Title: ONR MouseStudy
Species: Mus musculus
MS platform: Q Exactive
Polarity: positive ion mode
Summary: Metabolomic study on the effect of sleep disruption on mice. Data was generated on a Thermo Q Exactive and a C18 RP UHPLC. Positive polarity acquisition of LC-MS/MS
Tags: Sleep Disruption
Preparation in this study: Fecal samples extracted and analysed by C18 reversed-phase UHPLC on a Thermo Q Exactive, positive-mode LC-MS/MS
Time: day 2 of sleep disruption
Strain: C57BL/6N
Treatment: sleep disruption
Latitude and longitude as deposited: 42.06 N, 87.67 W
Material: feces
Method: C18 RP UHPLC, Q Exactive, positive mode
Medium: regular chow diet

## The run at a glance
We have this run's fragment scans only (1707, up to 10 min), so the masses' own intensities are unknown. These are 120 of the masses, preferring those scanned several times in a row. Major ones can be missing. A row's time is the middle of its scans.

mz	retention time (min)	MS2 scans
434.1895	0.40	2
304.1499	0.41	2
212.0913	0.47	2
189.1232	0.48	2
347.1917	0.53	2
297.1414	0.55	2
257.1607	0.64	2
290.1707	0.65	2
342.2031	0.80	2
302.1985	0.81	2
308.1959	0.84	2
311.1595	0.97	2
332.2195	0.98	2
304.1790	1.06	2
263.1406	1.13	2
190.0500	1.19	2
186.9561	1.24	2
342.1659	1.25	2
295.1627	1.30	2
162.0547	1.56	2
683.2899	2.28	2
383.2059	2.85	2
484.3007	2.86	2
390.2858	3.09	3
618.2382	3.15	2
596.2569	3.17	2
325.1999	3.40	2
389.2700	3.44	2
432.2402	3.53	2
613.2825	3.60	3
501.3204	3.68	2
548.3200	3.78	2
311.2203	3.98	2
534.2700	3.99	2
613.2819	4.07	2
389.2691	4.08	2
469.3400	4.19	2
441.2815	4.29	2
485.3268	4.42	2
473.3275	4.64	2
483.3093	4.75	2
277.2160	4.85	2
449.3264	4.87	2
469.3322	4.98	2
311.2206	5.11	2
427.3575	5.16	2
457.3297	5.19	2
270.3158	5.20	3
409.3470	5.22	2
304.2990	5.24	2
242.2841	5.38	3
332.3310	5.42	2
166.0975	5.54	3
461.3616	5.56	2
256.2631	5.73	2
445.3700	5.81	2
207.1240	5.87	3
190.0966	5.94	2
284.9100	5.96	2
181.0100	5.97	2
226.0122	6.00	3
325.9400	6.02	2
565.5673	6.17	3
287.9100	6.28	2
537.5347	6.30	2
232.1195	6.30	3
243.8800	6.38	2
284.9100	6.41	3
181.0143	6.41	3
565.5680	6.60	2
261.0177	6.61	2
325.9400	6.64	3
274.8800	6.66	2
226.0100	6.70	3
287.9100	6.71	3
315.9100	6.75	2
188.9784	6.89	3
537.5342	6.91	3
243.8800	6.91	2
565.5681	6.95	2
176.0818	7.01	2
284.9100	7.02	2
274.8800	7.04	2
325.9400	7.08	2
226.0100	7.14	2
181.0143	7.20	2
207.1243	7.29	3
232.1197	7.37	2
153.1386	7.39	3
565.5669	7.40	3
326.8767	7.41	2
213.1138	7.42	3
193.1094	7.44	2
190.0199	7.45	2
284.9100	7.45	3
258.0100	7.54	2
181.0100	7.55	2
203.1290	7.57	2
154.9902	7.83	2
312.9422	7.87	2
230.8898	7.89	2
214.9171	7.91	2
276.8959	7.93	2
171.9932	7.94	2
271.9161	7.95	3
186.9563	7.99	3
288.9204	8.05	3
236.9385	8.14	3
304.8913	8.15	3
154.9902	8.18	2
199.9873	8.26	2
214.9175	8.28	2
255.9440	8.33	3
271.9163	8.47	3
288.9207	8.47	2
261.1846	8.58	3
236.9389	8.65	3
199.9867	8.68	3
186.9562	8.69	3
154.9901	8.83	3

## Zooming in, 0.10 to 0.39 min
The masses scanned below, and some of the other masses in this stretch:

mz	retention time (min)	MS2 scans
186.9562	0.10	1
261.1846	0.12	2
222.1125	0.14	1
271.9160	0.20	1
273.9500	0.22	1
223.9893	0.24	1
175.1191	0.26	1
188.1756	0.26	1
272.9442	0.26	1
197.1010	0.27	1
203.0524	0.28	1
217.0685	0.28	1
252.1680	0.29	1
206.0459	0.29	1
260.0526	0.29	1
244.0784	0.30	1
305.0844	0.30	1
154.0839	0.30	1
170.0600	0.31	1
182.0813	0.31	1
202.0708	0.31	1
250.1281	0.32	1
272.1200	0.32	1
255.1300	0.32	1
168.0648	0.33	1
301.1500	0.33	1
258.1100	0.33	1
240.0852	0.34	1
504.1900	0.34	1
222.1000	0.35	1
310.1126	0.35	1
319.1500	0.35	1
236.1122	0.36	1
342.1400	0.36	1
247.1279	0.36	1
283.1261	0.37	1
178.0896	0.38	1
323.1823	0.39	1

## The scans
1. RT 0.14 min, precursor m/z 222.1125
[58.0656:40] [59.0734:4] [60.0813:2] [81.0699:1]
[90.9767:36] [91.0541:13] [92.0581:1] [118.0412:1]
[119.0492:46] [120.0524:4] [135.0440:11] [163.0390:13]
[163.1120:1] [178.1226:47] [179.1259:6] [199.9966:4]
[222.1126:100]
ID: Ion formula C12H16NO3+; adduct and structure open.
Chance of each structure for C12H16NO3 [M]+: C[N+](C)(C)CC(=O)c1ccc(C(=O)O)cc1 (in silico) 0.09 | C[N+](C)(C)C(C(=O)O)C(=O)c1ccccc1 (in silico) 0.07 | something else 0.84
Peak assignments: 222.1126 C12H16NO3+ (precursor) | 178.1226 C11H16NO+ | 163.0390 C9H7O3+ | 135.0440 C8H7O2+ | 119.0492 C8H7O+ | 91.0541 C7H7+ | 58.0656 C3H8N+

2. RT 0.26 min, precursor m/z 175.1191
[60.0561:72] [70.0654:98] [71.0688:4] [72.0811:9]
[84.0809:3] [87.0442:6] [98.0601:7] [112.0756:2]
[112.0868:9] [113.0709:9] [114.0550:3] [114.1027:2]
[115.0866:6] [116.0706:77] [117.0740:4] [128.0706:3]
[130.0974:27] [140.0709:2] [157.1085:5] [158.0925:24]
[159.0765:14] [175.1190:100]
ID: [M+H]+, C6H14N4O2, N=C(N)NCCCC(N)C(=O)O, Arginine [level 2].
Peak assignments: 175.1190 C6H15N4O2+ (precursor) | 158.0925 C6H12N3O2+ | 157.1085 C6H13N4O+ | 130.0974 C5H12N3O+ | 116.0706 C5H10NO2+ from *CCCC(N)C(=O)O | 115.0866 C5H11N2O+ | 114.1027 C5H12N3+ | 113.0709 C5H9N2O+ | 112.0868 C5H10N3+ | 72.0811 C4H10N+ | 70.0654 C4H8N+

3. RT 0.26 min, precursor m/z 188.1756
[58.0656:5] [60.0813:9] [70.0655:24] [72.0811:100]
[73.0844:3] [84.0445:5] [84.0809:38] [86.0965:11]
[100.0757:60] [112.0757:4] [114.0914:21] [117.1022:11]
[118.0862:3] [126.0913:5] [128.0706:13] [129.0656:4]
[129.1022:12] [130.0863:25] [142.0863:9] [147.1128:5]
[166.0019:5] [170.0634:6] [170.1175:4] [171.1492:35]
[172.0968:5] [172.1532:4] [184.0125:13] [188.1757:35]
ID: N1-Acetylspermidine, C9H21N3O, [M+H]+, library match (level 2). SMILES CC(=O)NCCCNCCCCN.
Peak assignments: 188.1757 C9H22N3O+ (precursor) | 171.1492 C9H19N2O+ | 129.1022 C6H13N2O+ from *CNCCCNC(C)=O | 117.1022 C5H13N2O+ from *NCCCNC(C)=O | 114.0914 C6H12NO+ | 100.0757 C5H10NO+ from *CCCNC(C)=O | 86.0965 C5H12N+ | 84.0809 C5H10N+ | 84.0445 C4H6NO+ | 72.0811 C4H10N+ from *CCCCN | 70.0655 C4H8N+ | 60.0813 C3H10N+ | 58.0656 C3H8N+

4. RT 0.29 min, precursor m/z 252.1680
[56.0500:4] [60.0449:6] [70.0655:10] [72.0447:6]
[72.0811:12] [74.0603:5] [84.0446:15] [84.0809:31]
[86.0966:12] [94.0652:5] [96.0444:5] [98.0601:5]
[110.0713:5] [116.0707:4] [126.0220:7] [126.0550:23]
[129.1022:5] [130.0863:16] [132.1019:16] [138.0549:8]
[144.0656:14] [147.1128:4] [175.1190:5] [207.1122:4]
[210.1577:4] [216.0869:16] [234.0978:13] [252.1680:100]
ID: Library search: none. Formula: undetermined. Losses from the precursor: C2H2O to 210.1577. Low-mass fragments fit 147.1128 C6H15N2O2+, 116.0707 C5H10NO2+, 86.0966 C5H12N+, 84.0809 C5H10N+, 84.0446 C4H6NO+, 74.0603 C3H8NO+, 72.0811 C4H10N+, 72.0447 C3H6NO+, 70.0655 C4H8N+, 60.0449 C2H6NO+, 56.0500 C3H6N+.

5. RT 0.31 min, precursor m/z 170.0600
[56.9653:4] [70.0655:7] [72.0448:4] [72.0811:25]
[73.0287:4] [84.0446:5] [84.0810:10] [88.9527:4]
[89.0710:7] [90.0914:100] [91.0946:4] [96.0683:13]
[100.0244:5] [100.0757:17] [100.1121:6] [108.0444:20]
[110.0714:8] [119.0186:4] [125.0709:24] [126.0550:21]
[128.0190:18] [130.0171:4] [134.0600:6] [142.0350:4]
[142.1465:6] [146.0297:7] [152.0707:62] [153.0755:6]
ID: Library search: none. Formula: undetermined. Low-mass fragments fit 89.0710 C3H9N2O+, 72.0811 C4H10N+.

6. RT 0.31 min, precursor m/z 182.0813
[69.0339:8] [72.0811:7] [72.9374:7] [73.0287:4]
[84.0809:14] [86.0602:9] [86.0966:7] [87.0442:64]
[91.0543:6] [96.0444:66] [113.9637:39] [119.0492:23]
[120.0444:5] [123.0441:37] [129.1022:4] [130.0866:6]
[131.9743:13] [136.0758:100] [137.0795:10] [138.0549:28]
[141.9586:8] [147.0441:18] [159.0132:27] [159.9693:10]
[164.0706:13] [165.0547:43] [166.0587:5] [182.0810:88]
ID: Ion formula C9H12NO3+; adduct and structure open.
Peak assignments: 182.0810 C9H12NO3+ (precursor) | 165.0547 C9H9O3+ | 164.0706 C9H10NO2+ | 147.0441 C9H7O2+ | 138.0549 C7H8NO2+ | 136.0758 C8H10NO+ | 123.0441 C7H7O2+ | 120.0444 C7H6NO+ | 119.0492 C8H7O+ | 96.0444 C5H6NO+ | 91.0543 C7H7+ | 87.0442 C4H7O2+ | 86.0602 C4H8NO+ | 84.0809 C5H10N+ | 73.0287 C3H5O2+ | 69.0339 C4H5O+

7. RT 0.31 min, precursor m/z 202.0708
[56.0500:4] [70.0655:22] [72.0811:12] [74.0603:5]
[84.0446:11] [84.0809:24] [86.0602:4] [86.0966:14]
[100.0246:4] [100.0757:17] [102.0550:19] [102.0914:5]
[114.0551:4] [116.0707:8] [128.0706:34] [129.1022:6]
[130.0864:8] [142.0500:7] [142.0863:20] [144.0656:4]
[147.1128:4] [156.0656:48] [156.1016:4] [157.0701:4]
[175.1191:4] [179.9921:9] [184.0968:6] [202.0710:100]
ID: Ion formula C8H12NO5+; adduct and structure open. Likely class: Carboxylic acids and derivatives.
Peak assignments: 202.0710 C8H12NO5+ (precursor) | 156.0656 C7H10NO3+ | 144.0656 C6H10NO3+ | 142.0500 C6H8NO3+ | 130.0864 C6H12NO2+ | 128.0706 C6H10NO2+ | 116.0707 C5H10NO2+ | 114.0551 C5H8NO2+ | 102.0914 C5H12NO+ | 102.0550 C4H8NO2+ | 100.0757 C5H10NO+ | 86.0966 C5H12N+ | 86.0602 C4H8NO+ | 84.0809 C5H10N+ | 84.0446 C4H6NO+ | 74.0603 C3H8NO+ | 72.0811 C4H10N+ | 70.0655 C4H8N+ | 56.0500 C3H6N+

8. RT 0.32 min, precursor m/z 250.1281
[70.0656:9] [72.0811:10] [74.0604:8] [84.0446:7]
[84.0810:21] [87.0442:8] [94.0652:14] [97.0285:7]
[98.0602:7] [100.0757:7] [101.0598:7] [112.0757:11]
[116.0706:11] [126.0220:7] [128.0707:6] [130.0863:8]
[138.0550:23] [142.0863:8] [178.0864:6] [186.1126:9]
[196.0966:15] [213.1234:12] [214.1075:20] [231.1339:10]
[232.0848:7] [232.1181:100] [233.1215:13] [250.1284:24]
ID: Ion formula probably C10H20NO6+.
Peak assignments: 250.1284 C10H20NO6+ (precursor) | 232.1181 C10H18NO5+ | 214.1075 C10H16NO4+ | 196.0966 C10H14NO3+ | 186.1126 C9H16NO3+ | 178.0864 C10H12NO2+ | 142.0863 C7H12NO2+ | 138.0550 C7H8NO2+ | 130.0863 C6H12NO2+ | 128.0707 C6H10NO2+ | 116.0706 C5H10NO2+ | 112.0757 C6H10NO+ | 101.0598 C5H9O2+ | 100.0757 C5H10NO+ | 98.0602 C5H8NO+ | 97.0285 C5H5O2+ | 94.0652 C6H8N+ | 87.0442 C4H7O2+ | 84.0810 C5H10N+ | 84.0446 C4H6NO+ | 74.0604 C3H8NO+ | 72.0811 C4H10N+ | 70.0656 C4H8N+

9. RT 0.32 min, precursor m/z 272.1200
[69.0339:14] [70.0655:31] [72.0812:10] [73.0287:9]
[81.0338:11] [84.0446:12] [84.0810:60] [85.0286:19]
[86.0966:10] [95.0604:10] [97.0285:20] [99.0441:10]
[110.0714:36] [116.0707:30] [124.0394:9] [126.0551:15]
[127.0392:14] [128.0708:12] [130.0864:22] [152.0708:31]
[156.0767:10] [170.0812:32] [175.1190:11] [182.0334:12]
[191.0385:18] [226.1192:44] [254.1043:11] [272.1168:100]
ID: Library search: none. Formula: undetermined. Low-mass fragments fit 116.0707 C5H10NO2+, 95.0604 C5H7N2+, 86.0966 C5H12N+, 85.0286 C4H5O2+, 84.0810 C5H10N+, 84.0446 C4H6NO+, 72.0812 C4H10N+, 70.0655 C4H8N+, 69.0339 C4H5O+.

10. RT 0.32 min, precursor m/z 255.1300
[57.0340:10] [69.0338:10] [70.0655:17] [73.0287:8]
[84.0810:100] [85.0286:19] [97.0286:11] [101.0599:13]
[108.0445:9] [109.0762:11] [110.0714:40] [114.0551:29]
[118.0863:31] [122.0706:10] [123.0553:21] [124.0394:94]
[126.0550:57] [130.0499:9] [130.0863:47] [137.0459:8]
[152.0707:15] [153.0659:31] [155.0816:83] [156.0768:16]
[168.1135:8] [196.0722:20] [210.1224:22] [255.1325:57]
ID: Ion formula probably C10H20N2NaO4+. Another ion of the same compound would help confirm this.
Peak assignments: 255.1325 C10H20N2NaO4+ (precursor) | 155.0816 C7H11N2O2+ | 153.0659 C7H9N2O2+ | 152.0707 C8H10NO2+ | 130.0863 C6H12NO2+ | 130.0499 C5H8NO3+ | 126.0550 C6H8NO2+ | 124.0394 C6H6NO2+ | 123.0553 C6H7N2O+ | 118.0863 C5H12NO2+ | 114.0551 C5H8NO2+ | 109.0762 C6H9N2+ | 108.0445 C6H6NO+ | 101.0599 C5H9O2+ | 97.0286 C5H5O2+ | 85.0286 C4H5O2+ | 84.0810 C5H10N+ | 73.0287 C3H5O2+ | 70.0655 C4H8N+ | 69.0338 C4H5O+ | 57.0340 C3H5O+

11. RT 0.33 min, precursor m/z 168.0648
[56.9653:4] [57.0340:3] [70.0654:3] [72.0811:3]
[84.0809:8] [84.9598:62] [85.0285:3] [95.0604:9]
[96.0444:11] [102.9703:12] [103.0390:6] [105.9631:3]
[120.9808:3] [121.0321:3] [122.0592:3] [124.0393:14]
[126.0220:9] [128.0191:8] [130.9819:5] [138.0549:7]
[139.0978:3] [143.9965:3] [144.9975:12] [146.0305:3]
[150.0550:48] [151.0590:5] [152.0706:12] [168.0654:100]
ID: Ion formula C8H10NO3+; adduct and structure open.

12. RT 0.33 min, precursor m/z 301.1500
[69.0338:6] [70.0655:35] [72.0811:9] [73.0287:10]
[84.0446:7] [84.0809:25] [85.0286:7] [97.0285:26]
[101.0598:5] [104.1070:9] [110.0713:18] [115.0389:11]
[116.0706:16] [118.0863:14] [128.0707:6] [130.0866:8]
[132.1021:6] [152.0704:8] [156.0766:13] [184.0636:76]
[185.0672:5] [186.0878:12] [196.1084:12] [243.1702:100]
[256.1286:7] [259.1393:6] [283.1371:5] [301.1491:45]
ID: Ion formula probably C12H21N4O5+.
Peak assignments: 301.1491 C12H21N4O5+ (precursor) | 259.1393 C10H19N4O4+ | 256.1286 C11H18N3O4+ | 196.1084 C9H14N3O2+ | 186.0878 C7H12N3O3+ | 184.0636 C11H8N2O+• | 156.0766 C6H10N3O2+ | 152.0704 C8H10NO2+ | 132.1021 C6H14NO2+ | 130.0866 C6H12NO2+ | 128.0707 C6H10NO2+ | 118.0863 C5H12NO2+ | 116.0706 C5H10NO2+ | 115.0389 C5H7O3+ | 110.0713 C5H8N3+ | 104.1070 C5H14NO+ | 101.0598 C5H9O2+ | 97.0285 C5H5O2+ | 85.0286 C4H5O2+ | 84.0809 C5H10N+ | 84.0446 C4H6NO+ | 73.0287 C3H5O2+ | 72.0811 C4H10N+ | 70.0655 C4H8N+ | 69.0338 C4H5O+

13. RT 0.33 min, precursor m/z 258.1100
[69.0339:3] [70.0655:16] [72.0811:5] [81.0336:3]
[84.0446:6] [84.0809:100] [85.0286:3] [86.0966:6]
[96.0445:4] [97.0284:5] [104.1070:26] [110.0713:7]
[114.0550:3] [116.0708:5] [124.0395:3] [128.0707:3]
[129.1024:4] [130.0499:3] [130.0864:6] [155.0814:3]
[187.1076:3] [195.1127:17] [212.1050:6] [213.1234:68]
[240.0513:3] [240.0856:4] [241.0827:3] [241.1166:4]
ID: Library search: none. Formula: undetermined. Low-mass fragments fit 104.1070 C5H14NO+, 86.0966 C5H12N+, 84.0809 C5H10N+, 84.0446 C4H6NO+, 70.0655 C4H8N+.

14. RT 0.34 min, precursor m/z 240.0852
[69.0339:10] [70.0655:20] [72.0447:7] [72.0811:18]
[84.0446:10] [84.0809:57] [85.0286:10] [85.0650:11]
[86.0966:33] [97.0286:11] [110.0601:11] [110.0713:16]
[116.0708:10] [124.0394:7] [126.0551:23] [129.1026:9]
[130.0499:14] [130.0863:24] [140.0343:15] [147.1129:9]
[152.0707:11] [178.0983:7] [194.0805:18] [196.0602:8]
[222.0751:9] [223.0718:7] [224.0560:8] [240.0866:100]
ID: Ion formula C11H14NO5+; adduct and structure open.
Peak assignments: 240.0866 C11H14NO5+ (precursor) | 224.0560 C10H10NO5+ | 222.0751 C11H12NO4+ | 196.0602 C9H10NO4+ | 194.0805 C10H12NO3+ | 152.0707 C8H10NO2+ | 140.0343 C6H6NO3+ | 130.0499 C5H8NO3+ | 126.0551 C6H8NO2+ | 124.0394 C6H6NO2+ | 116.0708 C5H10NO2+ | 110.0601 C6H8NO+ | 97.0286 C5H5O2+ | 85.0650 C5H9O+ | 85.0286 C4H5O2+ | 84.0809 C5H10N+ | 84.0446 C4H6NO+ | 72.0811 C4H10N+ | 72.0447 C3H6NO+ | 70.0655 C4H8N+ | 69.0339 C4H5O+

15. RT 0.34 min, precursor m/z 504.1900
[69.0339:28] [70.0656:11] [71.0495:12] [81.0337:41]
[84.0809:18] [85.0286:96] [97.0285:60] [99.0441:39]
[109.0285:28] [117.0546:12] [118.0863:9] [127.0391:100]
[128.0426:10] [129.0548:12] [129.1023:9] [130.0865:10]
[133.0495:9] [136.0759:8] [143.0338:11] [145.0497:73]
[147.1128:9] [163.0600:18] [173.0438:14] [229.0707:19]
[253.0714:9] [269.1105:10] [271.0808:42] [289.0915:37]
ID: C18H34NO15+; most likely C18H30O15 as [M+NH4]+. No structure assigned.
Peak assignments: 271.0808 C12H15O7+ | 253.0714 C12H13O6+ | 229.0707 C10H13O6+ | 173.0438 C7H9O5+ | 163.0600 C6H11O5+ | 145.0497 C6H9O4+ | 143.0338 C6H7O4+ | 133.0495 C5H9O4+ | 129.0548 C6H9O3+ | 127.0391 C6H7O3+ | 117.0546 C5H9O3+ | 109.0285 C6H5O2+ | 99.0441 C5H7O2+ | 97.0285 C5H5O2+ | 85.0286 C4H5O2+ | 81.0337 C5H5O+ | 71.0495 C4H7O+ | 69.0339 C4H5O+

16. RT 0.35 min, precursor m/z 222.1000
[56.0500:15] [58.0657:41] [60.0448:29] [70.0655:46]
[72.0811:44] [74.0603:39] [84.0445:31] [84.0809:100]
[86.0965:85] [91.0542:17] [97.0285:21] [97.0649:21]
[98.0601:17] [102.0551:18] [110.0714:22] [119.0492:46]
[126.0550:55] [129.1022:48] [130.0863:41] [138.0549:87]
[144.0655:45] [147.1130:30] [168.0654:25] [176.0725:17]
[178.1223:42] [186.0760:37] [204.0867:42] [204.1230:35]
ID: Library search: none. Formula: undetermined. Low-mass fragments fit 102.0551 C4H8NO2+, 91.0542 C7H7+, 86.0965 C5H12N+, 84.0809 C5H10N+, 84.0445 C4H6NO+, 74.0603 C3H8NO+, 72.0811 C4H10N+, 70.0655 C4H8N+, 60.0448 C2H6NO+, 58.0657 C3H8N+, 56.0500 C3H6N+.

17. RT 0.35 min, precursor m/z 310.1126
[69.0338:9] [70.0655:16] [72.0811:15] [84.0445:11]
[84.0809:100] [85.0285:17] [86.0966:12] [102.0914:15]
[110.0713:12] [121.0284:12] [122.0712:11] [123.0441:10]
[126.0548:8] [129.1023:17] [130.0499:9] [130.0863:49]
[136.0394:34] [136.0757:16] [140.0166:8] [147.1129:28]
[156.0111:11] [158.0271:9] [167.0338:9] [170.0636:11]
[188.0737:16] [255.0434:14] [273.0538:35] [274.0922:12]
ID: C11H20NO9+; most likely C11H19NO9 as [M+H]+. No structure assigned. A better scan would help confirm this.
Chance of each structure for C11H19NO9 [M+H]+: N-acetylneuraminate, CC(=O)NC1C(O)CC(O)(C(=O)O)OC1C(O)C(O)CO 0.09 | Aceneuramic acid, CC(=O)NC(C(O)CC(=O)C(=O)O)C(O)C(O)C(O)CO 0.07 | CC(=O)NC1C(C(=O)O)OC(C(O)C(O)CO)C(O)C1O 0.03 | something else 0.81
Peak assignments: 274.0922 C11H16NO7+ | 167.0338 C8H7O4+ | 136.0757 C8H10NO+ | 136.0394 C7H6NO2+ | 130.0863 C6H12NO2+ | 130.0499 C5H8NO3+ | 126.0548 C6H8NO2+ | 123.0441 C7H7O2+ | 121.0284 C7H5O2+ | 102.0914 C5H12NO+ | 86.0966 C5H12N+ | 85.0285 C4H5O2+ | 84.0809 C5H10N+ | 84.0445 C4H6NO+ | 72.0811 C4H10N+ | 70.0655 C4H8N+ | 69.0338 C4H5O+

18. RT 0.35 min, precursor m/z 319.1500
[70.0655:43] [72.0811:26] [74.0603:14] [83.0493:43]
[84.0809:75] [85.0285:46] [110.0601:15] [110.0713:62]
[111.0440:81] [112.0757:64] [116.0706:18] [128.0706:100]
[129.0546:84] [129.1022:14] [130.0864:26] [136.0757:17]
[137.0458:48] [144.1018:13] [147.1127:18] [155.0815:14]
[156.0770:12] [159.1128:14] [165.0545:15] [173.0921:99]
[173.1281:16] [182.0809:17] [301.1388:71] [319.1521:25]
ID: Ion formula probably C13H23N2O7+.
Chance of each structure for C13H22N2O7 [M+H]+: CC1OC(O)C(O)C(NC(=O)C2(C)NC(=O)CC2(C)O)C1O 0.39 | something else 0.61
Peak assignments: 319.1521 C13H23N2O7+ (precursor) | 301.1388 C13H21N2O6+ | 182.0809 C9H12NO3+ | 173.1281 C8H17N2O2+ | 173.0921 C7H13N2O3+ | 165.0545 C9H9O3+ | 159.1128 C7H15N2O2+ | 155.0815 C7H11N2O2+ | 147.1127 C6H15N2O2+ | 144.1018 C7H14NO2+ | 136.0757 C8H10NO+ | 130.0864 C6H12NO2+ | 129.1022 C6H13N2O+ | 129.0546 C6H9O3+ | 128.0706 C6H10NO2+ | 116.0706 C5H10NO2+ | 112.0757 C6H10NO+ | 111.0440 C6H7O2+ | 110.0601 C6H8NO+ | 85.0285 C4H5O2+ | 84.0809 C5H10N+ | 83.0493 C5H7O+ | 74.0603 C3H8NO+ | 72.0811 C4H10N+ | 70.0655 C4H8N+

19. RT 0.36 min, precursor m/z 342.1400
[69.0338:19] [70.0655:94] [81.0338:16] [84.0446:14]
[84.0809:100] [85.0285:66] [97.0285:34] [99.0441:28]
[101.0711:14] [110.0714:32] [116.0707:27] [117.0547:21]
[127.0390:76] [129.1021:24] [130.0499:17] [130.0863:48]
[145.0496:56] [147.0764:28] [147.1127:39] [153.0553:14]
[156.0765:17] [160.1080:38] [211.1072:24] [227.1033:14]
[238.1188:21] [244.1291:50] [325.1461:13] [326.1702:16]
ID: Ion formula C12H24NO10+; adduct and structure open.
Peak assignments: 153.0553 C8H9O3+ | 145.0496 C6H9O4+ | 127.0390 C6H7O3+ | 117.0547 C5H9O3+ | 99.0441 C5H7O2+ | 97.0285 C5H5O2+ | 85.0285 C4H5O2+ | 81.0338 C5H5O+ | 69.0338 C4H5O+

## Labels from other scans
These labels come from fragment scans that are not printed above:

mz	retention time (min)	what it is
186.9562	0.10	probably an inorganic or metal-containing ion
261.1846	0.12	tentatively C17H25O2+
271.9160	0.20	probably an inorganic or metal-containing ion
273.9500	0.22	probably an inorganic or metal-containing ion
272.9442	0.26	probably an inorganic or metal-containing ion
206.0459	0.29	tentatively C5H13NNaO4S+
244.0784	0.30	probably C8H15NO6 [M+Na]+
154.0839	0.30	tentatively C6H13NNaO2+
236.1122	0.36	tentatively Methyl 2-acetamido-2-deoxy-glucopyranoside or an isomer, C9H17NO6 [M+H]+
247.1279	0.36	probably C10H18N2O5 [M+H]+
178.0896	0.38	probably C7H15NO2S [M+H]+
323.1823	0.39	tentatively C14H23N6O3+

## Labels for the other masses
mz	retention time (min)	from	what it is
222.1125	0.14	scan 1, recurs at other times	C12H16NO3+ (perhaps background, or a peak's tail)
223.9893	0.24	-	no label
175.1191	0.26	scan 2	putatively Arginine, C6H14N4O2 [M+H]+
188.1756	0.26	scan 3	putatively N1-Acetylspermidine, C9H21N3O [M+H]+
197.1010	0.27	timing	probably [M+Na]+ of the molecule that gives 175.1191 (putatively Arginine)
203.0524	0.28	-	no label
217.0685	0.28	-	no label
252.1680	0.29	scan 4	no label
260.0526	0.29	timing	probably [M+K]+ of the molecule that gives 244.0784 (C8H15NO6)
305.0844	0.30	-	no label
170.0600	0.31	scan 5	no label
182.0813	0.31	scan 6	C9H12NO3+
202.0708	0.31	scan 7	C8H12NO5+
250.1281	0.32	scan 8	tentatively C10H20NO6+
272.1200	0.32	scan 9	no label
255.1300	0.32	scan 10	tentatively C10H20N2NaO4+
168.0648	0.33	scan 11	probably C8H10NO3+
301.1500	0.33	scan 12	tentatively C12H21N4O5+
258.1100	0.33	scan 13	no label
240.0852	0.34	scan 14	C11H14NO5+
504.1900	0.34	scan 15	probably C18H30O15 [M+NH4]+
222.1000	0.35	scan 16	no label
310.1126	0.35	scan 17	probably C11H19NO9 [M+H]+
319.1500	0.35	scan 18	tentatively C13H23N2O7+
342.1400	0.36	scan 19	C12H24NO10+
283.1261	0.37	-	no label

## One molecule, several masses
- At 0.26 min, 2 masses probably come from one molecule, putatively Arginine (C6H14N4O2): 175.1191 [M+H]+ and 197.1010 [M+Na]+.
- At 0.30 min, 2 masses probably come from one molecule, C8H15NO6: 244.0784 [M+Na]+ and 260.0526 [M+K]+.